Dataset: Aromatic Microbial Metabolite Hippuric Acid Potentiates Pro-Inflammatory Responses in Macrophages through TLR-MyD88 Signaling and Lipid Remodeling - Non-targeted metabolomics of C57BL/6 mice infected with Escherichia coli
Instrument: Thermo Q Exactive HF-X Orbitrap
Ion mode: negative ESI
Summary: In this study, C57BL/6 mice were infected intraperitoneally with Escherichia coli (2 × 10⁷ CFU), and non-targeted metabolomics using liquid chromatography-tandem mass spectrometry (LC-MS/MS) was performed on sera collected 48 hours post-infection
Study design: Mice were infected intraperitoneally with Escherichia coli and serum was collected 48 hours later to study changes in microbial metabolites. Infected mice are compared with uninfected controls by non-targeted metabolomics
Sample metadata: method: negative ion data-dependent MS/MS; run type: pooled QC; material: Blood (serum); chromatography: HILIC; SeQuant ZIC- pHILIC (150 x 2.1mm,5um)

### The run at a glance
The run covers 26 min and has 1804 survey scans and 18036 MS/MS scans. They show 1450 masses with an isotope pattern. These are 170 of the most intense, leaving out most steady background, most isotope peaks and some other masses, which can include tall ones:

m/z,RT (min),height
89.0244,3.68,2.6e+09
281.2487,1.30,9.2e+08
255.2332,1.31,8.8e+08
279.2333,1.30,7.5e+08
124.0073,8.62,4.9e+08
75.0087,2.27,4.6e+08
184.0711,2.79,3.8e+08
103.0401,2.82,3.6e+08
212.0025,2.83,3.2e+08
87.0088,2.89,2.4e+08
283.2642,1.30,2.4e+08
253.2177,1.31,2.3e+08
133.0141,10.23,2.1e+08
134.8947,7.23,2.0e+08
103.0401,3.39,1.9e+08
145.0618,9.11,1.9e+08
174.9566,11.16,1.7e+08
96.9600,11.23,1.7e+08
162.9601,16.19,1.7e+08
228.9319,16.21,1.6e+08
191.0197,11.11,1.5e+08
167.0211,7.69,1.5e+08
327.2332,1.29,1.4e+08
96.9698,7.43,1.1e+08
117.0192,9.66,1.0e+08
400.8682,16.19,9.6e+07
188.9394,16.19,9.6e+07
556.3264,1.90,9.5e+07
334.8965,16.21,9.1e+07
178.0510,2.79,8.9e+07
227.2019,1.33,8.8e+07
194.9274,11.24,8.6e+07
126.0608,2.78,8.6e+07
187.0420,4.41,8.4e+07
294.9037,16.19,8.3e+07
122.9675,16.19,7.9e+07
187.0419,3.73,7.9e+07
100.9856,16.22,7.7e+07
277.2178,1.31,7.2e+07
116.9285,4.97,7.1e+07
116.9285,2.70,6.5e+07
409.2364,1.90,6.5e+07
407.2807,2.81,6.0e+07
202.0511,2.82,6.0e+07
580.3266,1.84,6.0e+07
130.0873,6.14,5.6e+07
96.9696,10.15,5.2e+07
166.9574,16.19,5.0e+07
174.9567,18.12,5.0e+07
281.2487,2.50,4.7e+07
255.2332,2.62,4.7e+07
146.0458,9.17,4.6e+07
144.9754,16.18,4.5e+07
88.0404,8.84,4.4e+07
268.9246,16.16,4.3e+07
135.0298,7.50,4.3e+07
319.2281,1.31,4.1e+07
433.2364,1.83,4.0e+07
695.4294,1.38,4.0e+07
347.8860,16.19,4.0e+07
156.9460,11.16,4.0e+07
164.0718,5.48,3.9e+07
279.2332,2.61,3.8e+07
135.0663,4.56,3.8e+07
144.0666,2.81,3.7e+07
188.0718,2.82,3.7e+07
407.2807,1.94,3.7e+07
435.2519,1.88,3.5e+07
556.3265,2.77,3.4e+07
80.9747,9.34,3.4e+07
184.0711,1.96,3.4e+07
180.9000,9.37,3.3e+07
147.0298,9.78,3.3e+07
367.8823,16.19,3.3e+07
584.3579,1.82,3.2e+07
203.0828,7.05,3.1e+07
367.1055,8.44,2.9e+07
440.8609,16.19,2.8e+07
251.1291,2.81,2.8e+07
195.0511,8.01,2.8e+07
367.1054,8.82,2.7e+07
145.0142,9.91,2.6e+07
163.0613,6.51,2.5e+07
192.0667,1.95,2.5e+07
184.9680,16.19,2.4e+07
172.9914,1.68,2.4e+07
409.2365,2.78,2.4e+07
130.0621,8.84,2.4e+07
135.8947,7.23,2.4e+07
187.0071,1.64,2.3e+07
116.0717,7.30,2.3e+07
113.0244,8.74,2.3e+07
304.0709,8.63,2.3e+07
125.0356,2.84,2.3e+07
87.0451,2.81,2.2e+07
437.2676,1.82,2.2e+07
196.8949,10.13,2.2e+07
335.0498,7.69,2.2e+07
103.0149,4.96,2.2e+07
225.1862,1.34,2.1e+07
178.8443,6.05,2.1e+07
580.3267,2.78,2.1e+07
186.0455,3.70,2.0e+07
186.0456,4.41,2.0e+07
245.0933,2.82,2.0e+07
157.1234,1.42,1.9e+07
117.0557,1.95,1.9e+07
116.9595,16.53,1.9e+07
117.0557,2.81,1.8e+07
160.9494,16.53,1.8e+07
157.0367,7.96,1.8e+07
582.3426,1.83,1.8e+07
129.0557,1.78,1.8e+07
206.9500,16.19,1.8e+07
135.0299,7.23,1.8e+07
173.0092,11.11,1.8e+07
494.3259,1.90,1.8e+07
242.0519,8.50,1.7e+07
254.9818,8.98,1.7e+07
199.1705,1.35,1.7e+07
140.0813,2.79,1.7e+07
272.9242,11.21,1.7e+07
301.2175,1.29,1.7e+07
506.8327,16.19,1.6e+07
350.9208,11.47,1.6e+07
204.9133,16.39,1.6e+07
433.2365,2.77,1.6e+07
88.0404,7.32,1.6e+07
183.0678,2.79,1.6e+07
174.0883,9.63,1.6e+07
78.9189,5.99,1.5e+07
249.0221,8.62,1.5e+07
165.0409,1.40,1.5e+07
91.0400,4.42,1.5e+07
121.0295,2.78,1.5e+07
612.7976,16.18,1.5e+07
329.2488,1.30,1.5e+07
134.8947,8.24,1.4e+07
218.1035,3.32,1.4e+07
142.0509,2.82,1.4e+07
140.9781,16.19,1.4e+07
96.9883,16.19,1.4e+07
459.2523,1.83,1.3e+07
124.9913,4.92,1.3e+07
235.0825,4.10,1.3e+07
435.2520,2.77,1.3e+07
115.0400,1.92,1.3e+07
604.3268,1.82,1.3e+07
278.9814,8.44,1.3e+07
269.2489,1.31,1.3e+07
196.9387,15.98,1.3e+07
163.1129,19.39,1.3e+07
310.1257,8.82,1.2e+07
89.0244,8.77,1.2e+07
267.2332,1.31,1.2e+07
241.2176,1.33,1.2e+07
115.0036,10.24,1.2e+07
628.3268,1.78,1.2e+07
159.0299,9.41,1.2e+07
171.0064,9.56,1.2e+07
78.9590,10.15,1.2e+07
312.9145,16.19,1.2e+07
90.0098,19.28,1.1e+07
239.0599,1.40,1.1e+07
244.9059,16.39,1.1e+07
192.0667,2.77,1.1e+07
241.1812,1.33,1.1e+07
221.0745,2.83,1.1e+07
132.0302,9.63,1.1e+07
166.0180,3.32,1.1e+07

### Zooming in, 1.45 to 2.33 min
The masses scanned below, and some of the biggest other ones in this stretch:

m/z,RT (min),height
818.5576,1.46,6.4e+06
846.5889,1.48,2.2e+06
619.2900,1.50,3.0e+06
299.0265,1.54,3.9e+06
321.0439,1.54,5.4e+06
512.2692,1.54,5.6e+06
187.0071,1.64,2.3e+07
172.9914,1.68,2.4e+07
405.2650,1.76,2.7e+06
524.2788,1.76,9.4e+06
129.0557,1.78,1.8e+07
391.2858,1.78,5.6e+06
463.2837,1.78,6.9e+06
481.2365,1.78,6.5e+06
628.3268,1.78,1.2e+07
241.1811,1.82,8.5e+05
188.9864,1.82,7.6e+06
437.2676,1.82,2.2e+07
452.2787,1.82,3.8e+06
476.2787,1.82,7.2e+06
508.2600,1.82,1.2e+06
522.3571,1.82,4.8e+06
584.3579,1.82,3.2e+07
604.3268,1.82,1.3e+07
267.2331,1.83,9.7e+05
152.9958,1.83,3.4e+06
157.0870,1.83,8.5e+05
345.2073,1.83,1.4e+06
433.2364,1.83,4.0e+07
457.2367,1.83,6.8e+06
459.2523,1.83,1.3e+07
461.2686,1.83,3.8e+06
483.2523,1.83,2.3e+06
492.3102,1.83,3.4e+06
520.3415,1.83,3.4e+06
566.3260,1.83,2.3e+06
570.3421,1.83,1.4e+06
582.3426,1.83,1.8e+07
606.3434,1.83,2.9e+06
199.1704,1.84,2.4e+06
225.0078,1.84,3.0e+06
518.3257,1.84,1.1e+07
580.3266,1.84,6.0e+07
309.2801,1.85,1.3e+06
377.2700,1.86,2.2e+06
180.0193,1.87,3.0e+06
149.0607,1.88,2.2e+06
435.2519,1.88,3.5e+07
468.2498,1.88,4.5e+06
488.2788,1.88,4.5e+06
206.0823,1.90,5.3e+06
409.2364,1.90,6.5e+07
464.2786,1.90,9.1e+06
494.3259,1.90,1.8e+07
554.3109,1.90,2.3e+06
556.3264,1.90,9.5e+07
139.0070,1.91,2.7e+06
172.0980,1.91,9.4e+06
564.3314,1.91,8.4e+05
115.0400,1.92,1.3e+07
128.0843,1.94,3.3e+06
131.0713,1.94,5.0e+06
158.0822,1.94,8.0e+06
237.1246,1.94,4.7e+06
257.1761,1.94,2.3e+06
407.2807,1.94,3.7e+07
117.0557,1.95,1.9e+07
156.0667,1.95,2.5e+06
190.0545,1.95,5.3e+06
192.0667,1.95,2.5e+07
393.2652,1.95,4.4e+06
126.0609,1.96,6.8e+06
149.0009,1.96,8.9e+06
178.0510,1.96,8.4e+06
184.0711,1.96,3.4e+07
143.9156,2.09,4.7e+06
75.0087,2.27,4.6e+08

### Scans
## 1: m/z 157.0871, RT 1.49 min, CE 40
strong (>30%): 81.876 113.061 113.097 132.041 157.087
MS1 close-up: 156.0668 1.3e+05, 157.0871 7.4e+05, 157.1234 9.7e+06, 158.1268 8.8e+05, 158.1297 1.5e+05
Ion C8H13O3-, likely [M-H]- of C8H14O3; structure open.
Fragment ions: 157.087 = C8H13O3- precursor; 113.097 = C7H13O-; 113.061 = C6H9O2-

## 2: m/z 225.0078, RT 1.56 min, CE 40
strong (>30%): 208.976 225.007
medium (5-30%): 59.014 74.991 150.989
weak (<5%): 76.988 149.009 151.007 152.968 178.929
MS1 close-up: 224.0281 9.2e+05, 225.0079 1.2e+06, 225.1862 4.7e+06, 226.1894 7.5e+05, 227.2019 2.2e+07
Tentative formulas, best first: C6H9O7S-, score 0.79. If right, neutral C6H10O7S, [M-H]-. Assuming C6H9O7S-: fragments: 208.976 C5H5O7S-, 151.007 C4H7O4S-, 149.009 C4H5O6-, 74.991 C2H3OS-, 59.014 C2H3O2-. The spectrum may be mixed.

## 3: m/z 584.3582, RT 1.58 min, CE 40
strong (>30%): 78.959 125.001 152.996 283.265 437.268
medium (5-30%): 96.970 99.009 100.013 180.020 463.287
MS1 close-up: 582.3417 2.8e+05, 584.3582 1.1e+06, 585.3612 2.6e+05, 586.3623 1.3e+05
Tentative formulas, best first: C27H55NO10P-, score 0.65. Assuming C27H55NO10P-: peaks explained: 437.268 C21H42O7P-, 283.265 C18H35O2-, 152.996 C3H6O5P-, 125.001 C2H6O4P-, 99.009 C4H3O3-, 96.970 H2O4P-, 78.959 O3P-.

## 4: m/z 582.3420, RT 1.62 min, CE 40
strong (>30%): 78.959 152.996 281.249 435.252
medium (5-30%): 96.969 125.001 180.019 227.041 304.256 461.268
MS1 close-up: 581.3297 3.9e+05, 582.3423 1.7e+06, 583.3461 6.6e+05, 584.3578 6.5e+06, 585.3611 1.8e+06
The ion is best explained as C27H53NO10P-.
Fragment ions: 461.268 = C23H42O7P-; 435.252 = C21H40O7P-; 281.249 = C18H33O2-; 152.996 = C3H6O5P-; 125.001 = C2H6O4P-; 96.969 = H2O4P-; 78.959 = O3P-

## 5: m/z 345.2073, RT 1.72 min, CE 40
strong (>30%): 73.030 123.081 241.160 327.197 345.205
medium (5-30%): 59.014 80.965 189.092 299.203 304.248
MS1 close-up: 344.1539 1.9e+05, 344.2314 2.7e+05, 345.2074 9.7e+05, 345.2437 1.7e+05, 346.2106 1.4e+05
C21H30O4, [M-H]-: Corticosterone or an isomer (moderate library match). CC12CCC(=O)C=C1CCC1C2C(O)CC2(C)C(C(=O)CO)CCC12. (Steroids and steroid derivatives).
Fragment ions: 345.205 = C21H29O4- precursor; 327.197 = C21H27O3-; 241.160 = C17H21O-; 189.092 = C12H13O2-; 123.081 = C8H11O-; 73.030 = C3H5O2-; 59.014 = C2H3O2-

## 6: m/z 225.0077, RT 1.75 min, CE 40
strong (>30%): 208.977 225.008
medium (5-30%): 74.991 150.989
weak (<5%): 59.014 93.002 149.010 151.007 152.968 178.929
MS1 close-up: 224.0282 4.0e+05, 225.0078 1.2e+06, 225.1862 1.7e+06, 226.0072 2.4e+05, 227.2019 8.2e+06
Tentative formulas, best first: C6H9O7S-, score 0.85. If right, neutral C6H10O7S, [M-H]-. Assuming C6H9O7S-: peaks explained: 208.977 C5H5O7S-, 74.991 C2H3OS-. The spectrum may be mixed.

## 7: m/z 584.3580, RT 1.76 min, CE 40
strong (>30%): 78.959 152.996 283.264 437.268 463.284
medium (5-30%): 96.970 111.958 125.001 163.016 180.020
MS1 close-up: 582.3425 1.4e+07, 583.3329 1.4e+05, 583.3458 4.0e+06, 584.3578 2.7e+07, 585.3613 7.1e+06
Tentative formulas, best first: C27H55NO10P-, score 0.58. Assuming C27H55NO10P-: peaks explained: 463.284 C23H44O7P-, 437.268 C21H42O7P-, 283.264 C18H35O2-, 163.016 C5H8O4P-, 152.996 C3H6O5P-, 125.001 C2H6O4P-, 96.970 H2O4P-, 78.959 O3P-.

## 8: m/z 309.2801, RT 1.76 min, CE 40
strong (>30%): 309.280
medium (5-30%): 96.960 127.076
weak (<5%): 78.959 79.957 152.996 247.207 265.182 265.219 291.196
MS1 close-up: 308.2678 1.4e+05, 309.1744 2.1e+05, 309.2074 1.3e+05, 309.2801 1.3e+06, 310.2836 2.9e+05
Ion C20H37O2-, likely [M-H]- of C20H38O2; structure open.

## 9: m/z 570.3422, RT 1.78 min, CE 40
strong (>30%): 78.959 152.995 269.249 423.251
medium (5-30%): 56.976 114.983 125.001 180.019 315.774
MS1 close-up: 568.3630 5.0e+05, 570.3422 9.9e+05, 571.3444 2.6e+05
Tentative formulas, best first: C26H53NO10P-, score 0.81. Assuming C26H53NO10P-: assigned ions: 423.251 C20H40O7P-, 269.249 C17H33O2-, 152.995 C3H6O5P-, 125.001 C2H6O4P-, 78.959 O3P-.

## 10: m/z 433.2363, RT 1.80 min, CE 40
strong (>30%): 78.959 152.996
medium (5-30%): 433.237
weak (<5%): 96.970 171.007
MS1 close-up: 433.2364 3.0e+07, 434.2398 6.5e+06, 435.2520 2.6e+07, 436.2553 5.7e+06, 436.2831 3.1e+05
Ion formula C21H38O7P-; adduct and structure open. Likely class: Glycerophospholipids.
Fragment ions: 433.237 = C21H38O7P- precursor; 152.996 = C3H6O5P-; 78.959 = O3P-

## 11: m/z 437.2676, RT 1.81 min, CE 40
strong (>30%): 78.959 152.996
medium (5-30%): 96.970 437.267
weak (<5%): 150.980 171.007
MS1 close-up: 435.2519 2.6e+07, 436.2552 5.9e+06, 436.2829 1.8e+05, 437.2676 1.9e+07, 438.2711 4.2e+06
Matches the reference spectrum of LPA 18:0: C21H43O7P, ion [M-H]-. Belongs to lysophosphatidic acid.
Fragment ions: 437.267 = C21H42O7P- precursor; 171.007 = C3H8O6P-; 152.996 = C3H6O5P-; 150.980 = C3H4O5P-; 96.970 = H2O4P-; 78.959 = O3P-

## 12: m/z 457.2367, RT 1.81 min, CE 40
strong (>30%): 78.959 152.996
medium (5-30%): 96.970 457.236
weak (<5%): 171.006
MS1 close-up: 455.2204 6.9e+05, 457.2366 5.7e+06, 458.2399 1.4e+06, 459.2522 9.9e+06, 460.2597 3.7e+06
Ion formula C23H38O7P-; adduct and structure open. Likely class: Glycerophospholipids.
Fragment ions: 457.236 = C23H38O7P- precursor; 152.996 = C3H6O5P-; 96.970 = H2O4P-; 78.959 = O3P-

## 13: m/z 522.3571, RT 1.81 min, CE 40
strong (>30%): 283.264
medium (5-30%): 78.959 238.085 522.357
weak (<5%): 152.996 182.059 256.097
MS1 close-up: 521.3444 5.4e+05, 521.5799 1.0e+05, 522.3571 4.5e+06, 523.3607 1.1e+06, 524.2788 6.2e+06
Ion formula C26H53NO7P-; adduct and structure open. Likely class: Glycerophospholipids.
Fragment ions: 522.357 = C26H53NO7P- precursor; 283.264 = C18H35O2-; 238.085 = C8H17NO5P-; 152.996 = C3H6O5P-; 78.959 = O3P-

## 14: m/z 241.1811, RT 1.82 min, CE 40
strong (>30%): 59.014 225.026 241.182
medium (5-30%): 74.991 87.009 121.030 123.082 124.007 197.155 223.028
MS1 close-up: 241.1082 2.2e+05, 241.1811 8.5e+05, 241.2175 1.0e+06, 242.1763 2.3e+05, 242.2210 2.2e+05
Ion formula probably C14H25O3-. The spectrum may be mixed.
Fragment ions: 241.182 = C14H25O3- precursor; 197.155 = C12H21O2-; 123.082 = C8H11O-; 87.009 = C3H3O3-; 59.014 = C2H3O2-

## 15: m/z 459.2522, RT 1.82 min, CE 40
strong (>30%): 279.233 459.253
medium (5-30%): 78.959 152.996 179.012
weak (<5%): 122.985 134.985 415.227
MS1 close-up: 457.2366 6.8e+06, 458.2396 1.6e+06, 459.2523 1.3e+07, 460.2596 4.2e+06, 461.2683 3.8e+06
Ion formula probably C23H40O7P-.
Fragment ions: 459.253 = C23H40O7P- precursor; 279.233 = C18H31O2-; 179.012 = C5H8O5P-; 152.996 = C3H6O5P-; 78.959 = O3P-

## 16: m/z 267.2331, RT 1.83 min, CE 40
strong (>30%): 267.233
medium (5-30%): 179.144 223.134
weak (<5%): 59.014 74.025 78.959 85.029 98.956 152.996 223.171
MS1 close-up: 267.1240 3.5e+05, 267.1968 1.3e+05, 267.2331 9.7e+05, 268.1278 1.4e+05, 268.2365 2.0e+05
Ion formula probably C17H31O2-.

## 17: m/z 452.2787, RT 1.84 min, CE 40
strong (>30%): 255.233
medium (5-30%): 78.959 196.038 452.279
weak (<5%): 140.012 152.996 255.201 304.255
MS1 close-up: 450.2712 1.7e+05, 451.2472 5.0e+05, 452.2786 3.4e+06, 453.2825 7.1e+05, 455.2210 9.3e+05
Level 3: LPE 16:0 | C21H44NO7P | [M-H]-.
Fragment ions: 452.279 = C21H43NO7P- precursor; 255.233 = C16H31O2-; 196.038 = C5H11NO5P-; 140.012 = C2H7NO4P-; 78.959 = O3P-

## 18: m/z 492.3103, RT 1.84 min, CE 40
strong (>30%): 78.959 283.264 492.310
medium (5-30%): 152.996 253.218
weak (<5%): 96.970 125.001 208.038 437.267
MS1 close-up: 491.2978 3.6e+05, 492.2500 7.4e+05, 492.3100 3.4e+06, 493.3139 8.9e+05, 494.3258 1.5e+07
Best formula C24H48NO7P as [M-H]-; not identified further.
Fragment ions: 492.310 = C24H47NO7P- precursor; 283.264 = C18H35O2-; 253.218 = C16H29O2-; 208.038 = C6H11NO5P-; 152.996 = C3H6O5P-; 78.959 = O3P-

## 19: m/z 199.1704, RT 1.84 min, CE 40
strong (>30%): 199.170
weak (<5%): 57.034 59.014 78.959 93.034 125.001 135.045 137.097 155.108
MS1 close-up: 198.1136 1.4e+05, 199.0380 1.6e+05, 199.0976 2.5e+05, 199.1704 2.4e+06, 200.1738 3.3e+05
Ion C12H23O2-, likely [M-H]- of C12H24O2; structure open.

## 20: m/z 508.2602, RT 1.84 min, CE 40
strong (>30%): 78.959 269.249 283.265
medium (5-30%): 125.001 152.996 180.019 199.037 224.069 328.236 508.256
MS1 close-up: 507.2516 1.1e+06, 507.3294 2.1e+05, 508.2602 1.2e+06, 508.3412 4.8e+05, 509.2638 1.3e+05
Tentative formulas, best first: C23H44NO7P2-, score 0.80. If right, neutral C23H45NO7P2, [M-H]-. Assuming C23H44NO7P2-: fragments: 283.265 C18H35O2-, 269.249 C17H33O2-, 180.019 CH12NO5P2-, 125.001 C2H6O4P-, 78.959 O3P-.

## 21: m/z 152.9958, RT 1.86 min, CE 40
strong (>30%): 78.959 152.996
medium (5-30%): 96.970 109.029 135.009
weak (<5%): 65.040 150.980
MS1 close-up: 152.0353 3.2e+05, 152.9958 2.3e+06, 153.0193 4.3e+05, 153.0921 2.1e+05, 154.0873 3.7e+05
Elutes with scan 11, whose fragments include this mass, so it may be a piece formed before the scan. From this scan alone: Ion formula C3H6O5P-; adduct and structure open. Possibly formed in the source.
Fragment ions: 152.996 = C3H6O5P- precursor; 96.970 = H2O4P-; 78.959 = O3P-

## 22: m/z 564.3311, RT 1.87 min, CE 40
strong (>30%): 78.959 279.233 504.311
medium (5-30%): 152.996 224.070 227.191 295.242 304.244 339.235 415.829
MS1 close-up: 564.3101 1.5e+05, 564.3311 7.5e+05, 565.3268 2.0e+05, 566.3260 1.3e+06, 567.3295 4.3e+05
LPC 18:2, C26H50NO7P, [M+HCOO]-; lysophosphatidylcholine by its class-specific fragments.
Fragment ions: 295.242 = C22H31-; 279.233 = C18H31O2-; 224.070 = C7H15NO5P-; 152.996 = C3H6O5P-; 78.959 = O3P-

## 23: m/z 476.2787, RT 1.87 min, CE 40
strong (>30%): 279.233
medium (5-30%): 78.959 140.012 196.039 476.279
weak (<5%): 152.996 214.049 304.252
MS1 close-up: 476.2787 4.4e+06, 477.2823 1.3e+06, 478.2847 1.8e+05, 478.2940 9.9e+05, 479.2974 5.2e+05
Level 3: LPE 18:2 | C23H44NO7P | [M-H]-.
Fragment ions: 476.279 = C23H43NO7P- precursor; 279.233 = C18H31O2-; 196.039 = C5H11NO5P-; 140.012 = C2H7NO4P-; 78.959 = O3P-

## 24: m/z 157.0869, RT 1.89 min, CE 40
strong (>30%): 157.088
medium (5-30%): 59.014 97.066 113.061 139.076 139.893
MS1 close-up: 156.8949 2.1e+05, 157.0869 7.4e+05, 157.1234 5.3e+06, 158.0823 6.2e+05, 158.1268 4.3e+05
Ion formula C8H13O3-; adduct and structure open.
Fragment ions: 157.088 = C8H13O3- precursor; 139.076 = C8H11O2-; 113.061 = C6H9O2-; 97.066 = C6H9O-; 59.014 = C2H3O2-

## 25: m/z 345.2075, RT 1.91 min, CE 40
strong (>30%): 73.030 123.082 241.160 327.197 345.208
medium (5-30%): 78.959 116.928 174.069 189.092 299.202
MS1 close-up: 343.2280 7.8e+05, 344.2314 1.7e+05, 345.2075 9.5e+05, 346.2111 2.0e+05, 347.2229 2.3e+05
Ion formula C21H29O4-; adduct and structure open. Likely class: Steroids and steroid derivatives.
Fragment ions: 345.208 = C21H29O4- precursor; 327.197 = C21H27O3-; 299.202 = C20H27O2-; 241.160 = C17H21O-; 189.092 = C12H13O2-; 174.069 = C11H10O2-•; 123.082 = C8H11O-; 73.030 = C3H5O2-

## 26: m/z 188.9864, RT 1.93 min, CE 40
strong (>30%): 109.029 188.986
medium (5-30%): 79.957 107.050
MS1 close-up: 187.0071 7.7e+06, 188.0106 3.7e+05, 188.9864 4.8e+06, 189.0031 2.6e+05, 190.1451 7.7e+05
Ion C6H5O5S-, likely [M-H]- of C6H6O5S; structure open.
Structure candidates for C6H6O5S [M-H]-, most likely first: Pyrocatechol sulfate, O=S(=O)(O)Oc1ccccc1O, p=0.33; Quinol sulfate, O=S(=O)(O)Oc1ccc(O)cc1, p=0.05; something else, p=0.62
Fragment ions: 188.986 = C6H5O5S- precursor; 109.029 = C6H5O2-

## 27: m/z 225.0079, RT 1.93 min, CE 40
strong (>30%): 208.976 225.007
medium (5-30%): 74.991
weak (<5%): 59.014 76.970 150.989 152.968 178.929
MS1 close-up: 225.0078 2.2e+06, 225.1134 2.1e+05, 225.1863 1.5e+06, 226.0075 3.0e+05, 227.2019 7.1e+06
Formula C6H10O7S ([M-H]-), rings plus double bonds: 2. No structure assigned.
Fragment ions: 225.007 = C6H9O7S- precursor; 208.976 = C5H5O7S-; 74.991 = C2H3OS-

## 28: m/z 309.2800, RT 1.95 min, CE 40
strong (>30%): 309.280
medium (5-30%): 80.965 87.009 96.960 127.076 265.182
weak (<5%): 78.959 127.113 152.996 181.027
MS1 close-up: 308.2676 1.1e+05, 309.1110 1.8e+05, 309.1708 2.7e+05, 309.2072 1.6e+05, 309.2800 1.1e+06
Ion formula probably C20H37O2-.

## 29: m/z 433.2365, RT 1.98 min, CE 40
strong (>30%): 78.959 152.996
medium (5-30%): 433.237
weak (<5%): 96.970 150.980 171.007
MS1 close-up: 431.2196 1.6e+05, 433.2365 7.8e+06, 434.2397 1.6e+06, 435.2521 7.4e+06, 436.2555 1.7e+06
Ion formula C21H38O7P-; adduct and structure open. Likely class: Glycerophospholipids.
Fragment ions: 433.237 = C21H38O7P- precursor; 152.996 = C3H6O5P-; 96.970 = H2O4P-; 78.959 = O3P-

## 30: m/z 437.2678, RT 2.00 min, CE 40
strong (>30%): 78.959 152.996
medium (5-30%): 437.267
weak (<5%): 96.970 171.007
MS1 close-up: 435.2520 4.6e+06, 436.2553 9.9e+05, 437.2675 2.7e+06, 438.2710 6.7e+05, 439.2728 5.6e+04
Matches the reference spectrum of LPA 18:0: C21H43O7P, ion [M-H]-. Compound class: lysophosphatidic acid.
Fragment ions: 437.267 = C21H42O7P- precursor; 171.007 = C3H8O6P-; 152.996 = C3H6O5P-; 96.970 = H2O4P-; 78.959 = O3P-

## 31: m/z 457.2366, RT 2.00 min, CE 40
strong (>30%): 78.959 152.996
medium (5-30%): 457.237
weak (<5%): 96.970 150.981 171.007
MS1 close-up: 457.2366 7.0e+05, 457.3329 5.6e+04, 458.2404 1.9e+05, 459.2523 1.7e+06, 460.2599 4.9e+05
Ion formula C23H38O7P-; adduct and structure open. Likely class: Glycerophospholipids.
Fragment ions: 457.237 = C23H38O7P- precursor; 171.007 = C3H8O6P-; 152.996 = C3H6O5P-; 96.970 = H2O4P-; 78.959 = O3P-

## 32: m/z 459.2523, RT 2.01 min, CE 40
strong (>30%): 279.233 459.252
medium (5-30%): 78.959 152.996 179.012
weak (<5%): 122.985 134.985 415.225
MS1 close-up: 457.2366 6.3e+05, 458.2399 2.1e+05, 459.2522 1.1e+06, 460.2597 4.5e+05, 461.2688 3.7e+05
Ion formula probably C23H40O7P-.
Fragment ions: 459.252 = C23H40O7P- precursor; 279.233 = C18H31O2-; 179.012 = C5H8O5P-; 152.996 = C3H6O5P-; 78.959 = O3P-

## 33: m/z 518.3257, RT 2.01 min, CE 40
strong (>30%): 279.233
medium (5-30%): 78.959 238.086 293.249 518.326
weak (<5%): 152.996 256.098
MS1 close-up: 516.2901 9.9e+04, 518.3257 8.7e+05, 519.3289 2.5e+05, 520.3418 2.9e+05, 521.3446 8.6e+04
Elutes with scan 22, and the two masses fit one molecule, C26H50NO7P, as [M+HCOO]- there and [M-H]- here. Tentatively the lipid LPC 18:2 (C26H50NO7P, [M-H]-).
Fragment ions: 518.326 = C26H49NO7P- precursor; 293.249 = C19H33O2-; 279.233 = C18H31O2-; 152.996 = C3H6O5P-; 78.959 = O3P-

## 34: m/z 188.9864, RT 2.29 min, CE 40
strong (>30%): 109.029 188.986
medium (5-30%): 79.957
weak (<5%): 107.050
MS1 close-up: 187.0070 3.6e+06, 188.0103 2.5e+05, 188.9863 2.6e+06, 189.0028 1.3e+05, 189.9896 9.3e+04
Ion C6H5O5S-, likely [M-H]- of C6H6O5S; structure open.
Structure candidates for C6H6O5S [M-H]-, most likely first: Pyrocatechol sulfate, O=S(=O)(O)Oc1ccccc1O, p=0.33; Quinol sulfate, O=S(=O)(O)Oc1ccc(O)cc1, p=0.05; something else, p=0.62
Fragment ions: 188.986 = C6H5O5S- precursor; 109.029 = C6H5O2-

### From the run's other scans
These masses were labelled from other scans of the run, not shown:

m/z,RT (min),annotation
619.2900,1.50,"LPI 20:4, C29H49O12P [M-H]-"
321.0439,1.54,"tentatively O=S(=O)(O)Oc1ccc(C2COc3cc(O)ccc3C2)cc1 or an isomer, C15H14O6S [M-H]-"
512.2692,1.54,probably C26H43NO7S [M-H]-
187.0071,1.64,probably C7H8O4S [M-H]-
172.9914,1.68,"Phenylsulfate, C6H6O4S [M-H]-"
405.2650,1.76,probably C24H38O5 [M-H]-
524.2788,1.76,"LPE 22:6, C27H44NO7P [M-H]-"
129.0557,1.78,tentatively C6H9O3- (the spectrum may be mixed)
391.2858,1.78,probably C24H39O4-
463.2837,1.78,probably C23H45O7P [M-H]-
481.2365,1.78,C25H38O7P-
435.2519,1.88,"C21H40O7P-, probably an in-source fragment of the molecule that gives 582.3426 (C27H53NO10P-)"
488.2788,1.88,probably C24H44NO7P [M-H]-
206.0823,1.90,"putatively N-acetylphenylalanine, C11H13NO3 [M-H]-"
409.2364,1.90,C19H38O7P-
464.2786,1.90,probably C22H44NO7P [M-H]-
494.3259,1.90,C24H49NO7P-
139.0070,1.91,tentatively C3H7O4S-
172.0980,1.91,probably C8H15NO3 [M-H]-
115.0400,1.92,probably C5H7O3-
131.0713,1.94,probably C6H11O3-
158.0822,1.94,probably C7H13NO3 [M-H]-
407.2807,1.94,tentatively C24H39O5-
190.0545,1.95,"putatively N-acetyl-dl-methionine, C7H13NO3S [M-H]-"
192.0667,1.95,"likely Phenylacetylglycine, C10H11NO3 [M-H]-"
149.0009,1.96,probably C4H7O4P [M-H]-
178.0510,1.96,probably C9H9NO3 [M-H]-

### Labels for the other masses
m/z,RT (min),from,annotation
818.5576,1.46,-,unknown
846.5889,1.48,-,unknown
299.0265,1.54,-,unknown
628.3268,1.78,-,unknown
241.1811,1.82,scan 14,tentatively C14H25O3- (the spectrum may be mixed)
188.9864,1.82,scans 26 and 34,probably C6H6O5S [M-H]-
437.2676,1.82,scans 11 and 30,"putatively LPA 18:0, C21H43O7P [M-H]-"
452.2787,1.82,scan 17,"LPE 16:0, C21H44NO7P [M-H]-"
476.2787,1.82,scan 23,"LPE 18:2, C23H44NO7P [M-H]-"
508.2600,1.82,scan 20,unknown
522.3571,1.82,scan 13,C26H53NO7P-
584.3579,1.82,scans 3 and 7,unknown
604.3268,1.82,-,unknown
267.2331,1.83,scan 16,tentatively C17H31O2-
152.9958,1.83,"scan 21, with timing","C3H6O5P-, probably an in-source fragment of the molecule that gives 437.2676 (putatively LPA 18:0)"
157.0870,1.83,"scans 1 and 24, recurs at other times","probably C8H14O3 [M-H]- (perhaps background, or a peak's tail)"
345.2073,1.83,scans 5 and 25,"tentatively Corticosterone or an isomer, C21H30O4 [M-H]-"
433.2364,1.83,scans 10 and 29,C21H38O7P-
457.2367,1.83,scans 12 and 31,C23H38O7P-
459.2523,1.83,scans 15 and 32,tentatively C23H40O7P-
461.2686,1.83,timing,probably an in-source fragment of the molecule that gives 582.3426 (C27H53NO10P-)
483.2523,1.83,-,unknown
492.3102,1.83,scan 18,probably C24H48NO7P [M-H]-
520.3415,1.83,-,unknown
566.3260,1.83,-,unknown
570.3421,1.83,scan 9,unknown
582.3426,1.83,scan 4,C27H53NO10P-
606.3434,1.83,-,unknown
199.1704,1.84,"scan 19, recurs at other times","probably C12H24O2 [M-H]- (perhaps background, or a peak's tail)"
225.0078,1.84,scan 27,probably C6H10O7S [M-H]-
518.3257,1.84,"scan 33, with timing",probably [M-H]- of the molecule that gives 564.3314 (LPC 18:2)
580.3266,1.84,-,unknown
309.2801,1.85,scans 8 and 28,probably C20H38O2 [M-H]-
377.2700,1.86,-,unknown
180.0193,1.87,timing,probably an in-source fragment of the molecule that gives 582.3426 (C27H53NO10P-)
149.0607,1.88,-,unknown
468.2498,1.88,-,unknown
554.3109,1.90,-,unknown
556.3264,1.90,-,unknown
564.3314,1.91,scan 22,"LPC 18:2, C26H50NO7P [M+HCOO]-"
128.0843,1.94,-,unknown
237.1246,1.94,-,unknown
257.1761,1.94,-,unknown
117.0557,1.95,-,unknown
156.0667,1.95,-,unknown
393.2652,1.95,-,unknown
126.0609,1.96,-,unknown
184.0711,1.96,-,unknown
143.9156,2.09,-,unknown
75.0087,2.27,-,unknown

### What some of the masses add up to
- At 1.82 min, 2 masses probably come from one molecule, putatively LPA 18:0 (C21H43O7P): 437.2676 [M-H]- and 152.9958 fragment.
- At 1.91 min, 2 masses probably come from one molecule, LPC 18:2 (C26H50NO7P): 564.3314 [M+HCOO]- and 518.3257 [M-H]-.